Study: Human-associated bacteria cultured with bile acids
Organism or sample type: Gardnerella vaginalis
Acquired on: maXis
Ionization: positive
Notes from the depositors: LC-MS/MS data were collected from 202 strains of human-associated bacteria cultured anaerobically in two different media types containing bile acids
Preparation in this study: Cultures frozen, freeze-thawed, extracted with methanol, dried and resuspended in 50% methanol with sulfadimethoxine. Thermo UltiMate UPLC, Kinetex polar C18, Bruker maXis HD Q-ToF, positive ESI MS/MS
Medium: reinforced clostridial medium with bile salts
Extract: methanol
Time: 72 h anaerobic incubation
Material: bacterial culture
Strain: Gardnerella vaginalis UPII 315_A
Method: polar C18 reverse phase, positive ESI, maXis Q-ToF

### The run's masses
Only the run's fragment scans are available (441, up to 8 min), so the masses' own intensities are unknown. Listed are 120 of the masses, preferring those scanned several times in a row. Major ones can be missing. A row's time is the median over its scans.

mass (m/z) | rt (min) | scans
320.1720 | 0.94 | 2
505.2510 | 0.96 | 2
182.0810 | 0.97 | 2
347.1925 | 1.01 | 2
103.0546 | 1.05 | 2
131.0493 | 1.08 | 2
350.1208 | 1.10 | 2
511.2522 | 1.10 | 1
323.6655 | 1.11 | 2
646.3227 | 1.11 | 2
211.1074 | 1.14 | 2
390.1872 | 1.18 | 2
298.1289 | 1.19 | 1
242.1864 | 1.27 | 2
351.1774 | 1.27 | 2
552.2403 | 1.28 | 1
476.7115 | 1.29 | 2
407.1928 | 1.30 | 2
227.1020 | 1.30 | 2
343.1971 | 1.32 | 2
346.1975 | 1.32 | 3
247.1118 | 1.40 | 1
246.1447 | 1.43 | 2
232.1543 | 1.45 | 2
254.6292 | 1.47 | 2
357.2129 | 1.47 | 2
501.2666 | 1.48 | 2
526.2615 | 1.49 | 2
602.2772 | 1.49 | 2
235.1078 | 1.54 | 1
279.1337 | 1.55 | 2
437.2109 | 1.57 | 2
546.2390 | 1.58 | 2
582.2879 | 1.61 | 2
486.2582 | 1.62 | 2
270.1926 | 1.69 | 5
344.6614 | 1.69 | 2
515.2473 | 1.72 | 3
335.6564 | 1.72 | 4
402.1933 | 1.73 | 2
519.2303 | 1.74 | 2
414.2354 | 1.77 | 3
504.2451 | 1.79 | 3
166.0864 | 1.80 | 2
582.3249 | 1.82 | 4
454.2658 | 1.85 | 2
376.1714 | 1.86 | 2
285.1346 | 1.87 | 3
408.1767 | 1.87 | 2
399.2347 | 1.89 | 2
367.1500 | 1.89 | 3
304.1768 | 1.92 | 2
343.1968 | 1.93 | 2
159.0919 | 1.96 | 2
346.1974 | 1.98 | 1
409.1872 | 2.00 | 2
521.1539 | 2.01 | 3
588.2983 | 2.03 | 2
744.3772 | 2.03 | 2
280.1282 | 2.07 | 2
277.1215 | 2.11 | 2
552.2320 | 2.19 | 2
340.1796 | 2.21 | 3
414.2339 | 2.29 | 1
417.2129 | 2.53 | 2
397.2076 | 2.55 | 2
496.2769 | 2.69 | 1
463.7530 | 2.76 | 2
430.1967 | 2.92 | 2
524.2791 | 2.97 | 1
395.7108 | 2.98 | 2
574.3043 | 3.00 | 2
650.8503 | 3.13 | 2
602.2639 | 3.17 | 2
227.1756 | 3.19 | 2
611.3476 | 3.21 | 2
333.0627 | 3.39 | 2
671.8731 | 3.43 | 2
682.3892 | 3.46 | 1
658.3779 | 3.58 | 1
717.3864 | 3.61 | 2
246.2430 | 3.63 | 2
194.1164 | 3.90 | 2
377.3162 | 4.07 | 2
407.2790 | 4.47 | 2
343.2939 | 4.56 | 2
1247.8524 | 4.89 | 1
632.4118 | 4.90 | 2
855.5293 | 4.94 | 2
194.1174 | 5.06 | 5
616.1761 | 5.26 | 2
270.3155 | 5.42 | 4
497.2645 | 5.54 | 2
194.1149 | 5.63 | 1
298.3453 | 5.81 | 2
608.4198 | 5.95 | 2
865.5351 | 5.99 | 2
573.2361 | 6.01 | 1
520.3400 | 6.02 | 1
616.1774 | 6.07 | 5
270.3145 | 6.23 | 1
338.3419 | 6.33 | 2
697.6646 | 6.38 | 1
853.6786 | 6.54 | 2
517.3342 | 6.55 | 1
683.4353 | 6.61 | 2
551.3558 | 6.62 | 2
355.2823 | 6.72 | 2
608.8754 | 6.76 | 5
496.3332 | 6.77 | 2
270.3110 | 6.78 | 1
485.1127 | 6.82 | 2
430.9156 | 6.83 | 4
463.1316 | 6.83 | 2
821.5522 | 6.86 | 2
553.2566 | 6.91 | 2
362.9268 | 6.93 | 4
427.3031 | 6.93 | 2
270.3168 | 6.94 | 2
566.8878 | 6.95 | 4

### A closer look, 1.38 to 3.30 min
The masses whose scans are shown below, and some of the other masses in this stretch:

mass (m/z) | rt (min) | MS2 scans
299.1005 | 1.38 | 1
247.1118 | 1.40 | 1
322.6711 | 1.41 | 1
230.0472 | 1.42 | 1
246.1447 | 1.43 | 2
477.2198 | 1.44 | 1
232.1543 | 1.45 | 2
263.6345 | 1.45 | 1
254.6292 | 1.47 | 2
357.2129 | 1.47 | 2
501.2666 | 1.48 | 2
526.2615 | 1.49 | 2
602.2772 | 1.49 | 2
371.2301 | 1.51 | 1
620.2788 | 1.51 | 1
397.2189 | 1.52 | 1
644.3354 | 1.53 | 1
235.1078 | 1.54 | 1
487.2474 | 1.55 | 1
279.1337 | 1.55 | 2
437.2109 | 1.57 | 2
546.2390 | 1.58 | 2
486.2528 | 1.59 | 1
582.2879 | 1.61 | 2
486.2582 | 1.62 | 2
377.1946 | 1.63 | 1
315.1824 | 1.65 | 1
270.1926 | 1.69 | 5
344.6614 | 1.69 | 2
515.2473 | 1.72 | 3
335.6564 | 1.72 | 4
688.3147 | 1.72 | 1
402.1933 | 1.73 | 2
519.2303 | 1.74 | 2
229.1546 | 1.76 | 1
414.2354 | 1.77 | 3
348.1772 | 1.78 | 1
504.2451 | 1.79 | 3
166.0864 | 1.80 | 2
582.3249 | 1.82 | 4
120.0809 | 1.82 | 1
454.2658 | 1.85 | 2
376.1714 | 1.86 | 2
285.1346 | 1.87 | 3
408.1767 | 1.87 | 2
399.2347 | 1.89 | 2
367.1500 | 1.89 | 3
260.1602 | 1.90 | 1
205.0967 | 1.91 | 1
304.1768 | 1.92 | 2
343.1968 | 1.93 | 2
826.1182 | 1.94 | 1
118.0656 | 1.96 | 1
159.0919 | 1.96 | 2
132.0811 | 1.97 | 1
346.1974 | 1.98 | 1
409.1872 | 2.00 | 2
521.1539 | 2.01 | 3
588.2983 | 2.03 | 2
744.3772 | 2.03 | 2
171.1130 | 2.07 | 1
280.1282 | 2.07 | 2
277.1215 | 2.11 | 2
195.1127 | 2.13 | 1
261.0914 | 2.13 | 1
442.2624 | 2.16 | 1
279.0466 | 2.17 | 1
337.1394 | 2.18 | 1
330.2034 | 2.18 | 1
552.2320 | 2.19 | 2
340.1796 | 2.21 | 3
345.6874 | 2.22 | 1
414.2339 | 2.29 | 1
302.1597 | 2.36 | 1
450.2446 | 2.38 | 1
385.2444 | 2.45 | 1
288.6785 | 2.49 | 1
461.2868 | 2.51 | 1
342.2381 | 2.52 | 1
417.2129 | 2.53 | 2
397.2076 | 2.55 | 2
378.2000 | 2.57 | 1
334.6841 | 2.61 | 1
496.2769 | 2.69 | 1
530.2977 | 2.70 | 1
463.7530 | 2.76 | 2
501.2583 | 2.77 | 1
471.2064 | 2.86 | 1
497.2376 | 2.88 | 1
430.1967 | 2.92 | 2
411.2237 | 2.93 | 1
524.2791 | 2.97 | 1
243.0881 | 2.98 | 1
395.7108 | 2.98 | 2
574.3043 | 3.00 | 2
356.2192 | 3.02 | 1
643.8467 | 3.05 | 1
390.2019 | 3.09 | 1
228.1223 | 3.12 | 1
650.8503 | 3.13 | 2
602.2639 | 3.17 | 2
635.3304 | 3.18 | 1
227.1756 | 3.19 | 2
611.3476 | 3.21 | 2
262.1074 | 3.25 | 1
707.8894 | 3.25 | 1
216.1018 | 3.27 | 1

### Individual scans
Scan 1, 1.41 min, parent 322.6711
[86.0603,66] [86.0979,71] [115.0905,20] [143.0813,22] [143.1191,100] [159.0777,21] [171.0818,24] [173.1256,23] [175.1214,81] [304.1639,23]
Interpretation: Low-mass fragments fit 86.0603 C4H8NO+. No formula scored well. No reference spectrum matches.

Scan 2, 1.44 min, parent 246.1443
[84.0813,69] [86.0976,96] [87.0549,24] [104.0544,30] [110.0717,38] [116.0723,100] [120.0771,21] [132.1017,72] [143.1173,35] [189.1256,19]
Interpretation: C10H20N3O4+; most likely C10H19N3O4 as [M+H]+. No structure assigned.
Peaks: 84.0813 C5H10N+; 87.0549 C3H7N2O+; 110.0717 C5H8N3+; 120.0771 C3H10N3O2+; 132.1017 C6H14NO2+; 143.1173 C7H15N2O+
Ranked candidates for C10H19N3O4 [M+H]+: Gly-Gly-Ile, CCC(C)C(NC(=O)CNC(=O)CN)C(=O)O 0.25; Gly-Gly-Leu, CC(C)CC(NC(=O)CNC(=O)CN)C(=O)O 0.19; none of these 0.56

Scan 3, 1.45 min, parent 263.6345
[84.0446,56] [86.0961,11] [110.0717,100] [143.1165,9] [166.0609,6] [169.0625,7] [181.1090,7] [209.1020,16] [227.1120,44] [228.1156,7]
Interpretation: No formula scored well. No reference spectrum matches.

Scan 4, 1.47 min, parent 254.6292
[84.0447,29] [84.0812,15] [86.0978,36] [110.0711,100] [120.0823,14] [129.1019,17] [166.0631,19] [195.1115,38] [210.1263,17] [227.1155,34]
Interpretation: No formula scored well. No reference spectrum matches.

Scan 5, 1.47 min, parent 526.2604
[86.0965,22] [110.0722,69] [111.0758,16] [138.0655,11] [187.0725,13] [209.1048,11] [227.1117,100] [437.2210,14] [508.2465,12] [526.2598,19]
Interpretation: Tentatively CC(C)CC(NC(=O)CNC(=O)C(N)CCC(=O)O)C(=O)NC(Cc1cnc[nH]1)C(=O)NC(C)C(=O)O or a related isomer (C22H35N7O8, [M+H]+).
Peaks: 86.0965 C5H12N+; 110.0722 C5H8N3+; 138.0655 C6H8N3O+; 437.2210 C15H31N7O8+•; 526.2598 C22H36N7O8+ precursor
Ranked candidates for C22H35N7O8 [M+H]+: CC(C)CC(NC(=O)CNC(=O)C(N)CCC(=O)O)C(=O)NC(Cc1cnc[nH]1)C(=O)NC(C)C(=O)O 0.13; none of these 0.87

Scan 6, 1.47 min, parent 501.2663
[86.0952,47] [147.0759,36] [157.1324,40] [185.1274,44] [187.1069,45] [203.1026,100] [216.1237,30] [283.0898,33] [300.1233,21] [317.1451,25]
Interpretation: Ion formula probably C21H37N6O8+.
Peaks: 147.0759 C5H11N2O3+; 203.1026 C8H15N2O4+; 283.0898 C7H15N4O8+; 317.1451 C12H21N4O6+
Ranked candidates for C21H36N6O8 [M+H]+: CC(C)CC(NC(=O)C(C)N)C(=O)NC(CC(N)=O)C(=O)NC(CO)C(=O)N1CCCC1C(=O)O 0.14; CCC(C)C(N)C(=O)NC(C)C(=O)NCC(=O)NCC(=O)N1CCCC1C(=O)NC(CO)C(=O)O 0.04; none of these 0.82

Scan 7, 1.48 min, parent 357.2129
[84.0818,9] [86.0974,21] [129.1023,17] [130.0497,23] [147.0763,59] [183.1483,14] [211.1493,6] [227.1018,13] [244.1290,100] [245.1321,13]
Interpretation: Tentatively Ile-Pro-Gln, CCC(C)C(N)C(=O)N1CCCC1C(=O)NC(CCC(N)=O)C(=O)O or a related isomer (C16H28N4O5, [M+H]+).
Peaks: 84.0818 C5H10N+; 86.0974 C5H12N+; 129.1023 C6H13N2O+; 130.0497 C5H8NO3+; 147.0763 C5H11N2O3+; 227.1018 C10H15N2O4+; 244.1290 C10H18N3O4+
Ranked candidates for C16H28N4O5 [M+H]+: Ile-Pro-Gln, CCC(C)C(N)C(=O)N1CCCC1C(=O)NC(CCC(N)=O)C(=O)O 0.38; Leu-Pro-Gln, CC(C)CC(N)C(=O)N1CCCC1C(=O)NC(CCC(N)=O)C(=O)O 0.20; none of these 0.42

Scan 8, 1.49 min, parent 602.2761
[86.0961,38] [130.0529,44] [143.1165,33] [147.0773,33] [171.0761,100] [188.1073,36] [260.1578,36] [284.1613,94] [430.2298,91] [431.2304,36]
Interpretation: C24H40N7O11+; most likely C24H39N7O11 as [M+H]+. No structure assigned. A better scan would help confirm this.
Peaks: 86.0961 C5H12N+; 130.0529 C8H6N2+•; 147.0773 C5H11N2O3+; 171.0761 C7H11N2O3+; 188.1073 C12H14NO+

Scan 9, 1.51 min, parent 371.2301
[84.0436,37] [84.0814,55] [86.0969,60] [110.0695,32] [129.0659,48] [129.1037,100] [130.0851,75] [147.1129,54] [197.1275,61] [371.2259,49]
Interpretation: Ion formula C17H31N4O5+; adduct and structure open. A better scan would help confirm this.
Peaks: 84.0436 C4H6NO+; 84.0814 C5H10N+; 86.0969 C5H12N+; 129.0659 C5H9N2O2+; 147.1129 C6H15N2O2+; 371.2259 C17H31N4O5+ precursor

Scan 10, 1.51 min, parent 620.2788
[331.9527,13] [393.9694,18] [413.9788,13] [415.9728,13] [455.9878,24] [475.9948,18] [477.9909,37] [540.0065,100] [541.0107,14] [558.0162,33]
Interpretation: Ion formula C25H42N5O13+; adduct and structure open. A better scan would help confirm this. Much of the strong signal is not assigned to this ion.

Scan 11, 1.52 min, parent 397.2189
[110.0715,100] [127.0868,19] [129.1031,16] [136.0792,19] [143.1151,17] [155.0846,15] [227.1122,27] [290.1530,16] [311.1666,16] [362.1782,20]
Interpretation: Ion formula probably C17H29N6O5+.
Peaks: 110.0715 C5H8N3+; 127.0868 C6H11N2O+; 129.1031 C6H13N2O+

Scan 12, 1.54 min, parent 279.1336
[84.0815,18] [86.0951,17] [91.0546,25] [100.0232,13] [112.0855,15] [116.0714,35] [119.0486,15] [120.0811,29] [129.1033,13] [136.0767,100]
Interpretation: C14H19N2O4+; most likely C14H18N2O4 as [M+H]+. No structure assigned.
Peaks: 84.0815 C5H10N+; 91.0546 C7H7+; 116.0714 C5H10NO2+; 119.0486 C8H7O+; 120.0811 C8H10N+; 129.1033 C6H13N2O+; 136.0767 C8H10NO+
Ranked candidates for C14H18N2O4 [M+H]+: tyrosyl-proline, NC(Cc1ccc(O)cc1)C(=O)N1CCCC1C(=O)O 0.10; none of these 0.90

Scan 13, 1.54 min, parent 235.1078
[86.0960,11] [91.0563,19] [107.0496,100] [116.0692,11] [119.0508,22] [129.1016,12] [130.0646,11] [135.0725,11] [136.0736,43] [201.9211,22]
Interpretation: C12H15N2O3+; most likely C12H14N2O3 as [M+H]+. No structure assigned.

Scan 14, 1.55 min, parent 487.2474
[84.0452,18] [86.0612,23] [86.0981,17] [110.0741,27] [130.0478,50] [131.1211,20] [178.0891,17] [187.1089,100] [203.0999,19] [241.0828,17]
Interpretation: Low-mass fragments fit 84.0452 C4H6NO+. No formula scored well. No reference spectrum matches.

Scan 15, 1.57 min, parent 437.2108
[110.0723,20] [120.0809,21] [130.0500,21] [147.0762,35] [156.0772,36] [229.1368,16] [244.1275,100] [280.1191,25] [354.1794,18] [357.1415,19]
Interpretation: Low-mass fragments fit 147.0762 C5H11N2O3+, 130.0500 C5H8NO3+, 120.0809 C8H10N+. No formula scored well. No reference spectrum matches.

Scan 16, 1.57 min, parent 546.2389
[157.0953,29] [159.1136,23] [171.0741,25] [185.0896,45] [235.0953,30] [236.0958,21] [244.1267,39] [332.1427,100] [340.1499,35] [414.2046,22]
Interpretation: Ion formula probably C22H36N5O11+. A better scan would help confirm this.
Peaks: 159.1136 C7H15N2O2+; 235.0953 C11H13N3O3+•; 236.0958 C15H12N2O+•; 244.1267 C5H18N5O6+; 332.1427 C8H22N5O9+; 340.1499 C15H22N3O6+

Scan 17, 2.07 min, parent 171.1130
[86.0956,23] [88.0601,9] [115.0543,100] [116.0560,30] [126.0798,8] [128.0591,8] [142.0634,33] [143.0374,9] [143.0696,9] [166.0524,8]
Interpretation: Ion formula probably C8H15N2O2+. Much of the strong signal is not assigned to this ion.

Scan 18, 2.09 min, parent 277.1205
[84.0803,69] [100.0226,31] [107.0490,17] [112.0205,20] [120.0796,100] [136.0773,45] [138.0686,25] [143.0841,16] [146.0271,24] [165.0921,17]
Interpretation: Low-mass fragments fit 165.0921 C10H13O2+, 84.0803 C5H10N+. No formula scored well. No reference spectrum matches.

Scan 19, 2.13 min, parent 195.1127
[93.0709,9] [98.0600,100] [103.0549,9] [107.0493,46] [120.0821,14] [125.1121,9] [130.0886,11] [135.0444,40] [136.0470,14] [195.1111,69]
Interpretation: The ion at 98.0600 would be the monomer if this is a proton-bound dimer. Low-mass fragments fit 103.0549 C8H7+, 93.0709 C7H9+. Candidate ion formulas, none certain: C10H15N2O2+ 0.33. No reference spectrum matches.

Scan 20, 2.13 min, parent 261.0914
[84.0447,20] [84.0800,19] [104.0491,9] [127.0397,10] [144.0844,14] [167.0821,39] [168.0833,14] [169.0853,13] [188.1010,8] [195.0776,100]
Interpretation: Ion formula probably C10H17N2O4S+. A better scan would help confirm this.
Peaks: 84.0447 C4H6NO+; 84.0800 C5H10N+; 104.0491 C7H6N+; 127.0397 C6H7O3+; 144.0844 C7H14NS+; 167.0821 C8H11N2O2+; 195.0776 C9H11N2O3+
Ranked candidates for C10H16N2O4S [M+H]+: PyroGlu-Met, CSCCC(NC(=O)C1CCC(=O)N1)C(=O)O 0.11; none of these 0.89

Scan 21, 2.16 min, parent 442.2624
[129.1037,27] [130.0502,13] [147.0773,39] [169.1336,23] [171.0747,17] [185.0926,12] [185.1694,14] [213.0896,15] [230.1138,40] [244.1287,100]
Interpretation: Low-mass fragments fit 130.0502 C5H8NO3+. No formula scored well. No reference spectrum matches.

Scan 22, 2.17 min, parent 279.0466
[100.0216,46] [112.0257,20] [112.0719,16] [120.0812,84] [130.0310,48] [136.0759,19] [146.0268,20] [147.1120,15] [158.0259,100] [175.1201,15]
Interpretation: No formula scored well. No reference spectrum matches.

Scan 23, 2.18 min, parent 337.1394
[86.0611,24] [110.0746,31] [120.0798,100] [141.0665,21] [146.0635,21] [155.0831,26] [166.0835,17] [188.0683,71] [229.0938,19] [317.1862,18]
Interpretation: Ion formula probably C16H21N2O6+. A better scan would help confirm this.

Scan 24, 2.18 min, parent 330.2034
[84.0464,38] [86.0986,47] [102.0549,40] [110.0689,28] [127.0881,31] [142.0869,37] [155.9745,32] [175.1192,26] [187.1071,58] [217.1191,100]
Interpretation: Ion formula probably C15H28N3O5+. A better scan would help confirm this. Much of the strong signal is not assigned to this ion.

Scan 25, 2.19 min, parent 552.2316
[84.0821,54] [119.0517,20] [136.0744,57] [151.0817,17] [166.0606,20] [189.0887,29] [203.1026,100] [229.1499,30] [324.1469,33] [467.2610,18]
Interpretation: C24H34N5O10+; most likely C24H33N5O10 as [M+H]+. No structure assigned. A better scan would help confirm this.
Peaks: 136.0744 C6H8N4+•; 166.0606 C7H8N3O2+; 203.1026 C8H15N2O4+; 324.1469 C17H18N5O2+
Ranked candidates for C24H33N5O10 [M+H]+: CC(NC(=O)C(N)CC(=O)O)C(=O)NC(Cc1ccc(O)cc1)C(=O)N1CCCC1C(=O)NC(CO)C(=O)O 0.44; none of these 0.56

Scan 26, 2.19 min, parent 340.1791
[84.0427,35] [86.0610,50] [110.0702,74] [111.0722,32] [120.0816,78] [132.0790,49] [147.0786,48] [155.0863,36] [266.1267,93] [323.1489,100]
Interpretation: Low-mass fragments fit 155.0863 C12H11+, 120.0816 C8H10N+, 86.0610 C4H8NO+. No formula scored well. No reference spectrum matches.

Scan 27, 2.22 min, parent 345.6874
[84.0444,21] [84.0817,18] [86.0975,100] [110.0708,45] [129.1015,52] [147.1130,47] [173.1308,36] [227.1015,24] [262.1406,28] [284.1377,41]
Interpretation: Low-mass fragments fit 110.0708 C5H8N3+, 86.0975 C5H12N+, 84.0817 C5H10N+, 84.0444 C4H6NO+. No formula scored well. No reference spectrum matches.

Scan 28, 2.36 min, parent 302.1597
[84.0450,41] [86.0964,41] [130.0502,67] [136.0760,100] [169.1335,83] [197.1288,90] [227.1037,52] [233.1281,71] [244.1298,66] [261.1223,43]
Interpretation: Low-mass fragments fit 136.0760 C8H10NO+, 130.0502 C5H8NO3+, 86.0964 C5H12N+, 84.0450 C4H6NO+. No formula scored well. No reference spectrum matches.

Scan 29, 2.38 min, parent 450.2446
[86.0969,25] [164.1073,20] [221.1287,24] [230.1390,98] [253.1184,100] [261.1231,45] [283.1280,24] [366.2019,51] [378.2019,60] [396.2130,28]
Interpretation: Likely magnesium adduct ion: MgC18H39N4O5Cl+.

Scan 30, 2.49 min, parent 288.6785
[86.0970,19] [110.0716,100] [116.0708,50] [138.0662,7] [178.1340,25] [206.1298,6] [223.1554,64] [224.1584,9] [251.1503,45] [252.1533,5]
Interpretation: Low-mass fragments fit 86.0970 C5H12N+. No formula scored well. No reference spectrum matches.

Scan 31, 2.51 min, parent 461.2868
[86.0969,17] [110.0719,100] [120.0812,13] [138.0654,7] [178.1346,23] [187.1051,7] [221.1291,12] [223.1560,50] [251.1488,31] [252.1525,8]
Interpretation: Low-mass fragments fit 120.0812 C8H10N+, 86.0969 C5H12N+. No formula scored well. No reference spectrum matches.

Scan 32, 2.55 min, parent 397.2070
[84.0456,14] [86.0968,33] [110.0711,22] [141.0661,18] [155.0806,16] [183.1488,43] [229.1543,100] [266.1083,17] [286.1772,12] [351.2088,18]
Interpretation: Ion formula probably C18H29N4O6+.
Peaks: 86.0968 C5H12N+; 110.0711 C5H8N3+; 141.0661 C6H9N2O2+; 183.1488 C10H19N2O+; 229.1543 C11H21N2O3+; 286.1772 C13H24N3O4+

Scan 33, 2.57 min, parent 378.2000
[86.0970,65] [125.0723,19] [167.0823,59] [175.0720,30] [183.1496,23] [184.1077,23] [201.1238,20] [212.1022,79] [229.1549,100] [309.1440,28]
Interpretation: Likely magnesium adduct ion: MgC18H30N2O5+.

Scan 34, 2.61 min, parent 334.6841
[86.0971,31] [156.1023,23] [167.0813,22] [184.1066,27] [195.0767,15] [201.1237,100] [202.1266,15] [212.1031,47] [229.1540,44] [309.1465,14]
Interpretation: Low-mass fragments fit 86.0971 C5H12N+. No formula scored well. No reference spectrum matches.

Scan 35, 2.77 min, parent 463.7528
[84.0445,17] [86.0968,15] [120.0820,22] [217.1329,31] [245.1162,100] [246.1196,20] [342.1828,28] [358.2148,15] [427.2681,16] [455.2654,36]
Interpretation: Low-mass fragments fit 86.0968 C5H12N+, 84.0445 C4H6NO+. No formula scored well. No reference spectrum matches.

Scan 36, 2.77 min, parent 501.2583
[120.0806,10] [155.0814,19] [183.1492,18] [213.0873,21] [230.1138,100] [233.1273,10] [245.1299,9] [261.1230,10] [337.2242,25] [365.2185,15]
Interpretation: Low-mass fragments fit 120.0806 C8H10N+. No formula scored well. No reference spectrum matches.

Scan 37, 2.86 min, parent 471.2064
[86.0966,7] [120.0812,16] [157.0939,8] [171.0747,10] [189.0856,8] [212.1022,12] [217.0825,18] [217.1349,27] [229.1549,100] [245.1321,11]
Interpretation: Low-mass fragments fit 120.0812 C8H10N+, 86.0966 C5H12N+. No formula scored well. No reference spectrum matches.

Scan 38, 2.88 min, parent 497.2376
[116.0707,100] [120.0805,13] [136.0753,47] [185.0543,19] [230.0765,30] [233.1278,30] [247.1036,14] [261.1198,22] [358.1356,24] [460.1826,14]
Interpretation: Low-mass fragments fit 120.0805 C8H10N+, 116.0707 C5H10NO2+. No formula scored well. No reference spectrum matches.

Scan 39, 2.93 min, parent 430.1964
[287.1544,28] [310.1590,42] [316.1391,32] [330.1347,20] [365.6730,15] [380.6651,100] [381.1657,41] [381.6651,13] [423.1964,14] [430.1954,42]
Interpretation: No formula scored well. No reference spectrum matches.

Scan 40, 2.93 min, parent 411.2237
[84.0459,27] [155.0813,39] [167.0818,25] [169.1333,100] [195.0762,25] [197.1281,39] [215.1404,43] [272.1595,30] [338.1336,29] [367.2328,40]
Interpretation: Ion formula probably C19H31N4O6+. A better scan would help confirm this.
Peaks: 155.0813 C7H11N2O2+; 167.0818 C8H11N2O2+; 169.1333 C9H17N2O+; 195.0762 C9H11N2O3+; 197.1281 C10H17N2O2+; 215.1404 C10H19N2O3+; 272.1595 C12H22N3O4+; 338.1336 C15H20N3O6+; 367.2328 C18H31N4O4+

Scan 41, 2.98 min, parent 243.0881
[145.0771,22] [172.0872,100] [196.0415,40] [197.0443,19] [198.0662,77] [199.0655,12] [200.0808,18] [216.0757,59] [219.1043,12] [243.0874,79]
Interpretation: [M+H]+ of C12H10N4O2; best candidate, uncertain: lumichrome, Cc1cc2nc3[nH]c(=O)[nH]c(=O)c3nc2cc1C.
Peaks: 145.0771 C9H9N2+; 172.0872 C10H10N3+; 198.0662 C11H8N3O+; 216.0757 C11H10N3O2+; 243.0874 C12H11N4O2+ precursor
Ranked candidates for C12H10N4O2 [M+H]+: lumichrome, Cc1cc2nc3[nH]c(=O)[nH]c(=O)c3nc2cc1C 0.56; none of these 0.44

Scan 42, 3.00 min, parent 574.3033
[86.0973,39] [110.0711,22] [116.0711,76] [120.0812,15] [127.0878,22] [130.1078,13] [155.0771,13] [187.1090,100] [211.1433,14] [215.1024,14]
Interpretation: Low-mass fragments fit 120.0812 C8H10N+, 116.0711 C5H10NO2+, 110.0711 C5H8N3+, 86.0973 C5H12N+. No formula scored well. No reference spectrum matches.

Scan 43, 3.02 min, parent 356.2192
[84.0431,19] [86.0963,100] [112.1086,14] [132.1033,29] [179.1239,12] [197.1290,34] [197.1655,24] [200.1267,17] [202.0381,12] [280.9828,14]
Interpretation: Ion formula probably C17H30N3O5+.
Peaks: 86.0963 C5H12N+; 197.1290 C10H17N2O2+; 197.1655 C11H21N2O+

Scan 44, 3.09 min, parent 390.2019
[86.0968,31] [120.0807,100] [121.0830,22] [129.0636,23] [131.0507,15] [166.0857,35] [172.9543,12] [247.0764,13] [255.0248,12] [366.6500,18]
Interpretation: Ion formula probably C20H28N3O5+.
Peaks: 86.0968 C5H12N+; 120.0807 C8H10N+; 166.0857 C9H12NO2+; 247.0764 C17H11O2+

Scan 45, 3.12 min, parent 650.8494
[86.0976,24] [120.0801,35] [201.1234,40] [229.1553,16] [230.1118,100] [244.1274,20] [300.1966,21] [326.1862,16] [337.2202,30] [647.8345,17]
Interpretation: Low-mass fragments fit 120.0801 C8H10N+. No formula scored well. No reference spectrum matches.

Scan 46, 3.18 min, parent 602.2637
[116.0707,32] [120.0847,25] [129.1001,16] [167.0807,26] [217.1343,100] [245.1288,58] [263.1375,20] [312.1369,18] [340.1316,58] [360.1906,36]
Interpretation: C29H40N5O7S+; most likely C29H39N5O7S as [M+H]+. No structure assigned. A better scan would help confirm this.
Peaks: 116.0707 C5H10NO2+; 120.0847 C5H14NS+; 217.1343 C13H17N2O+; 245.1288 C14H17N2O2+
Ranked candidates for C29H39N5O7S [M+H]+: CSCCC(NC(=O)C1CCC(=O)N1)C(=O)N1CCCC1C(=O)NC(Cc1ccccc1)C(=O)N1CCCC1C(=O)O (in silico) 0.18; none of these 0.82

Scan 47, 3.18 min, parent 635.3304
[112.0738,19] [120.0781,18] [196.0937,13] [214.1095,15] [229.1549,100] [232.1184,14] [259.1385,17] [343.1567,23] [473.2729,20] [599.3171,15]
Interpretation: No formula scored well. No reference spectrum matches.

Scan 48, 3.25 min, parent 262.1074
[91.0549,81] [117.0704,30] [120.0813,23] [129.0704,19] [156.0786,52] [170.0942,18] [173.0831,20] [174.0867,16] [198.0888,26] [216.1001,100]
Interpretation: C14H16NO4+; most likely C14H15NO4 as [M+H]+. No structure assigned.
Peaks: 91.0549 C7H7+; 117.0704 C9H9+; 120.0813 C8H10N+; 129.0704 C10H9+; 173.0831 C11H11NO+•; 198.0888 C10H14O4+•

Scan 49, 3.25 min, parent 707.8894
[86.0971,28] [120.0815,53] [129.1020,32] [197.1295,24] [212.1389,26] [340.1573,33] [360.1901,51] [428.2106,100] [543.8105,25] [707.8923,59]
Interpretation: Low-mass fragments fit 120.0815 C8H10N+, 86.0971 C5H12N+. No formula scored well. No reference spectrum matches.

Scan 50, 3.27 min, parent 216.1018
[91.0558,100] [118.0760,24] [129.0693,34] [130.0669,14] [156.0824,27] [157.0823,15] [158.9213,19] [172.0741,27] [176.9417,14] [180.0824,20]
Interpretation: Ion formula C13H14NO2+; adduct and structure open. A better scan would help confirm this. Much of the strong signal is not assigned to this ion.

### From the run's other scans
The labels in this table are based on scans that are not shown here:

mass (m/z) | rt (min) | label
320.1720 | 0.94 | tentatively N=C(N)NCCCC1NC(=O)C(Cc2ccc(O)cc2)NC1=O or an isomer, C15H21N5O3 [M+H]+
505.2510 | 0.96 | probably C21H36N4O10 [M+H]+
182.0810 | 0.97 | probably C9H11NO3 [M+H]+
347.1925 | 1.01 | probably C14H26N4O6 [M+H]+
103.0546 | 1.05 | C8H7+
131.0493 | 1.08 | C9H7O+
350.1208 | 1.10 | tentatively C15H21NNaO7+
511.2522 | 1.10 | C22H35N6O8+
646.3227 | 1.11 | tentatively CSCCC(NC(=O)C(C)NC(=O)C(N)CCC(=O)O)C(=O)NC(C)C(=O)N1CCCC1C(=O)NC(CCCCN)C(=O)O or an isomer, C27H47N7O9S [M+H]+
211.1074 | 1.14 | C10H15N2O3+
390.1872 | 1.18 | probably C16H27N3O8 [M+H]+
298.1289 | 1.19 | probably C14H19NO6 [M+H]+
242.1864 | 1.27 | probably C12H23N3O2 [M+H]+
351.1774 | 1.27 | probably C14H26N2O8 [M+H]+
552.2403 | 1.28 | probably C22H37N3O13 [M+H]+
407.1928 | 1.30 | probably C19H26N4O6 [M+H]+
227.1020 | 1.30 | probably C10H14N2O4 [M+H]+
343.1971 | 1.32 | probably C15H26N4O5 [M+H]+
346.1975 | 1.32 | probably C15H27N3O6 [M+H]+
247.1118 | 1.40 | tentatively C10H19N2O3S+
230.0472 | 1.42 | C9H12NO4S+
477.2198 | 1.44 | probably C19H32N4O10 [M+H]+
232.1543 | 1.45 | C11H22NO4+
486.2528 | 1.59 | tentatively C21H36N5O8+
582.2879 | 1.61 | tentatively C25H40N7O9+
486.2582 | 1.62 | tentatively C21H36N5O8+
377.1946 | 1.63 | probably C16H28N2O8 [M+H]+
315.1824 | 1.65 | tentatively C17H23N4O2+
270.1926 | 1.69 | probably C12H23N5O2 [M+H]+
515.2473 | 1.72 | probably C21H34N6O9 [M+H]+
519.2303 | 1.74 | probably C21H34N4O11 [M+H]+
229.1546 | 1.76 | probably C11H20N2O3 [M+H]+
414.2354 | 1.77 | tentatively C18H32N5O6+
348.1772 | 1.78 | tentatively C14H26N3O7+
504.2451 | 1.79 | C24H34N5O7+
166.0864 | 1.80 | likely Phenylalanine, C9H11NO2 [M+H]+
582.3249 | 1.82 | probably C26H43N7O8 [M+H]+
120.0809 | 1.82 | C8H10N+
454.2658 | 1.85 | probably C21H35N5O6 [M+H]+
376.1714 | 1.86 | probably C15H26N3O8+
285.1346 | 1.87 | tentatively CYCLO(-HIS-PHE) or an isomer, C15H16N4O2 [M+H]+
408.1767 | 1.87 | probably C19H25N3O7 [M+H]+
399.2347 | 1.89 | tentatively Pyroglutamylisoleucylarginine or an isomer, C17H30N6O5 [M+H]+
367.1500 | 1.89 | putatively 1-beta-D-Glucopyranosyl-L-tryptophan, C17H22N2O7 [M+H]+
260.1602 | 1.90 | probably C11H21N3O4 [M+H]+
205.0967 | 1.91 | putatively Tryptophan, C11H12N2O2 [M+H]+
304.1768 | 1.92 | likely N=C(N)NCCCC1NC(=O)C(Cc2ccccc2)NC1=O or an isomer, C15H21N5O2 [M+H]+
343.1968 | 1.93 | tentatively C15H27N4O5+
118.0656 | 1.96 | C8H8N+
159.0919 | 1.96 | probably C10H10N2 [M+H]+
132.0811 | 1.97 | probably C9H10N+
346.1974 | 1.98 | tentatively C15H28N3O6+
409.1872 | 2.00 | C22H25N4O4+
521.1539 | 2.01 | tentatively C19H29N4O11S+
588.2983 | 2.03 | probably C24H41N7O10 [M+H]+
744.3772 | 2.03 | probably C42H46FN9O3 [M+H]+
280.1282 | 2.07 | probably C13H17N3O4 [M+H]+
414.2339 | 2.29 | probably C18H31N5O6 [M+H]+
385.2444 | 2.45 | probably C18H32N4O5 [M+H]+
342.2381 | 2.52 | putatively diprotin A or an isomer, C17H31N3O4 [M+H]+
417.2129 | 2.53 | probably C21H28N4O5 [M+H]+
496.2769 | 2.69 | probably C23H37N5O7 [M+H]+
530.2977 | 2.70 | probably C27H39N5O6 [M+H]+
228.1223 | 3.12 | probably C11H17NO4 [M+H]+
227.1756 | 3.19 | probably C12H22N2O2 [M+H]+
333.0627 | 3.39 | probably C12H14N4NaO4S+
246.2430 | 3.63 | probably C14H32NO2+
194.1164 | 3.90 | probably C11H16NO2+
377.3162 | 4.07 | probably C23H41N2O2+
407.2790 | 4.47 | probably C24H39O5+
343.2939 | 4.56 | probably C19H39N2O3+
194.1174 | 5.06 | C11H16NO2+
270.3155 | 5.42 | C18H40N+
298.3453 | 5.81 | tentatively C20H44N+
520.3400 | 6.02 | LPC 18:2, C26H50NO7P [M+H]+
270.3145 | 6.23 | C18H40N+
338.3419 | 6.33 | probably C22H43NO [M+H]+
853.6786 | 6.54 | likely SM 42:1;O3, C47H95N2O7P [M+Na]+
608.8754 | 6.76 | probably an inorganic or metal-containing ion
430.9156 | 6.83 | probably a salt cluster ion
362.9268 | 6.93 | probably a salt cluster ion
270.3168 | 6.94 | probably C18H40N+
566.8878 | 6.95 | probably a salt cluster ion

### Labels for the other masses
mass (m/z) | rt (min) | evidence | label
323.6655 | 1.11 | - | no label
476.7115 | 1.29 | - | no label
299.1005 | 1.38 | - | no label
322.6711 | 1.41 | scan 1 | no label
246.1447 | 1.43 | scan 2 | probably C10H19N3O4 [M+H]+
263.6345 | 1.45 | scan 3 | no label
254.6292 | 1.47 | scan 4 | no label
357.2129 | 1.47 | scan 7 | tentatively Ile-Pro-Gln or an isomer, C16H28N4O5 [M+H]+
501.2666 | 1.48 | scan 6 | tentatively C21H37N6O8+
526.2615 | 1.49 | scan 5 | tentatively CC(C)CC(NC(=O)CNC(=O)C(N)CCC(=O)O)C(=O)NC(Cc1cnc[nH]1)C(=O)NC(C)C(=O)O or an isomer, C22H35N7O8 [M+H]+
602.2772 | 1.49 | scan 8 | probably C24H39N7O11 [M+H]+
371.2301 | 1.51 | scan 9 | probably C17H31N4O5+
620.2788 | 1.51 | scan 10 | probably C25H42N5O13+ (the spectrum may be mixed)
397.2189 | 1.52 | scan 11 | tentatively C17H29N6O5+
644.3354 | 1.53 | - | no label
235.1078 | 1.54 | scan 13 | probably C12H14N2O3 [M+H]+
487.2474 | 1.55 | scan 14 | no label
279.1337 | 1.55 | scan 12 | probably C14H18N2O4 [M+H]+
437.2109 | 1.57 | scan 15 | no label
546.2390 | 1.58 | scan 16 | tentatively C22H36N5O11+
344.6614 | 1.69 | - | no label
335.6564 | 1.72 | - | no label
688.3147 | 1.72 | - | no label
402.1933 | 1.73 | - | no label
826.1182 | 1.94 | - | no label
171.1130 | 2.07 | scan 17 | tentatively C8H15N2O2+ (the spectrum may be mixed)
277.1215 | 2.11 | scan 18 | no label
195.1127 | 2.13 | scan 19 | no label
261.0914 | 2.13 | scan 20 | tentatively C10H17N2O4S+
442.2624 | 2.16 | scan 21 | no label
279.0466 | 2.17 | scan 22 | no label
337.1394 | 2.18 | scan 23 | tentatively C16H21N2O6+
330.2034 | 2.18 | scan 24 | tentatively C15H28N3O5+ (the spectrum may be mixed)
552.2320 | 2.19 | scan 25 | probably C24H33N5O10 [M+H]+
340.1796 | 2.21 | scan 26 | no label
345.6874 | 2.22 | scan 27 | no label
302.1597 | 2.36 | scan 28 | no label
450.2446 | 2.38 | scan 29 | probably a magnesium adduct ion
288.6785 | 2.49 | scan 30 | no label
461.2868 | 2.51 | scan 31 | no label
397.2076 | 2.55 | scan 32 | tentatively C18H29N4O6+
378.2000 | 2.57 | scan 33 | probably a magnesium adduct ion
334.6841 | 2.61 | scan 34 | no label
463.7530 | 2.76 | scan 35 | no label
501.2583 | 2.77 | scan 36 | no label
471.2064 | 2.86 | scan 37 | no label
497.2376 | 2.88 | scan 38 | no label
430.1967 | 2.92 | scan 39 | no label
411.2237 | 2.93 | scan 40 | tentatively C19H31N4O6+
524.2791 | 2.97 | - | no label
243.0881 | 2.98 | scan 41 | tentatively lumichrome, C12H10N4O2 [M+H]+
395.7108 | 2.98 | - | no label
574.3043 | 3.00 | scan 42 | no label
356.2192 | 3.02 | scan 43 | tentatively C17H30N3O5+
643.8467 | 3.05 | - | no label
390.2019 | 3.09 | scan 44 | tentatively C20H28N3O5+
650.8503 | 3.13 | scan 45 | no label
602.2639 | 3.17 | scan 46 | probably C29H39N5O7S [M+H]+
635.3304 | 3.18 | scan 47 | no label
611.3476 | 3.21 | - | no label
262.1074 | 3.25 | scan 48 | probably C14H15NO4 [M+H]+
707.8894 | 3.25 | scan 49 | no label
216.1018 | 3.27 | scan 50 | probably C13H14NO2+ (the spectrum may be mixed)
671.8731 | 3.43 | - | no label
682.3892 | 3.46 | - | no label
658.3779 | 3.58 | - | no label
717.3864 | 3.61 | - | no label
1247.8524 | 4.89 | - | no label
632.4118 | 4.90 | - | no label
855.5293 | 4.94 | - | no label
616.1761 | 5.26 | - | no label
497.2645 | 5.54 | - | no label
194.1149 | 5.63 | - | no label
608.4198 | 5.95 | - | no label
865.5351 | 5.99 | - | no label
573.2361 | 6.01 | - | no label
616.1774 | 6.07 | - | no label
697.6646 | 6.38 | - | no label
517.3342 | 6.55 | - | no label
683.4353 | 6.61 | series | likely an ethoxylated polymer, in a series 44.026 Da apart in neutral mass
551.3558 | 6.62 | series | likely an ethoxylated polymer, in a series 44.026 Da apart in neutral mass
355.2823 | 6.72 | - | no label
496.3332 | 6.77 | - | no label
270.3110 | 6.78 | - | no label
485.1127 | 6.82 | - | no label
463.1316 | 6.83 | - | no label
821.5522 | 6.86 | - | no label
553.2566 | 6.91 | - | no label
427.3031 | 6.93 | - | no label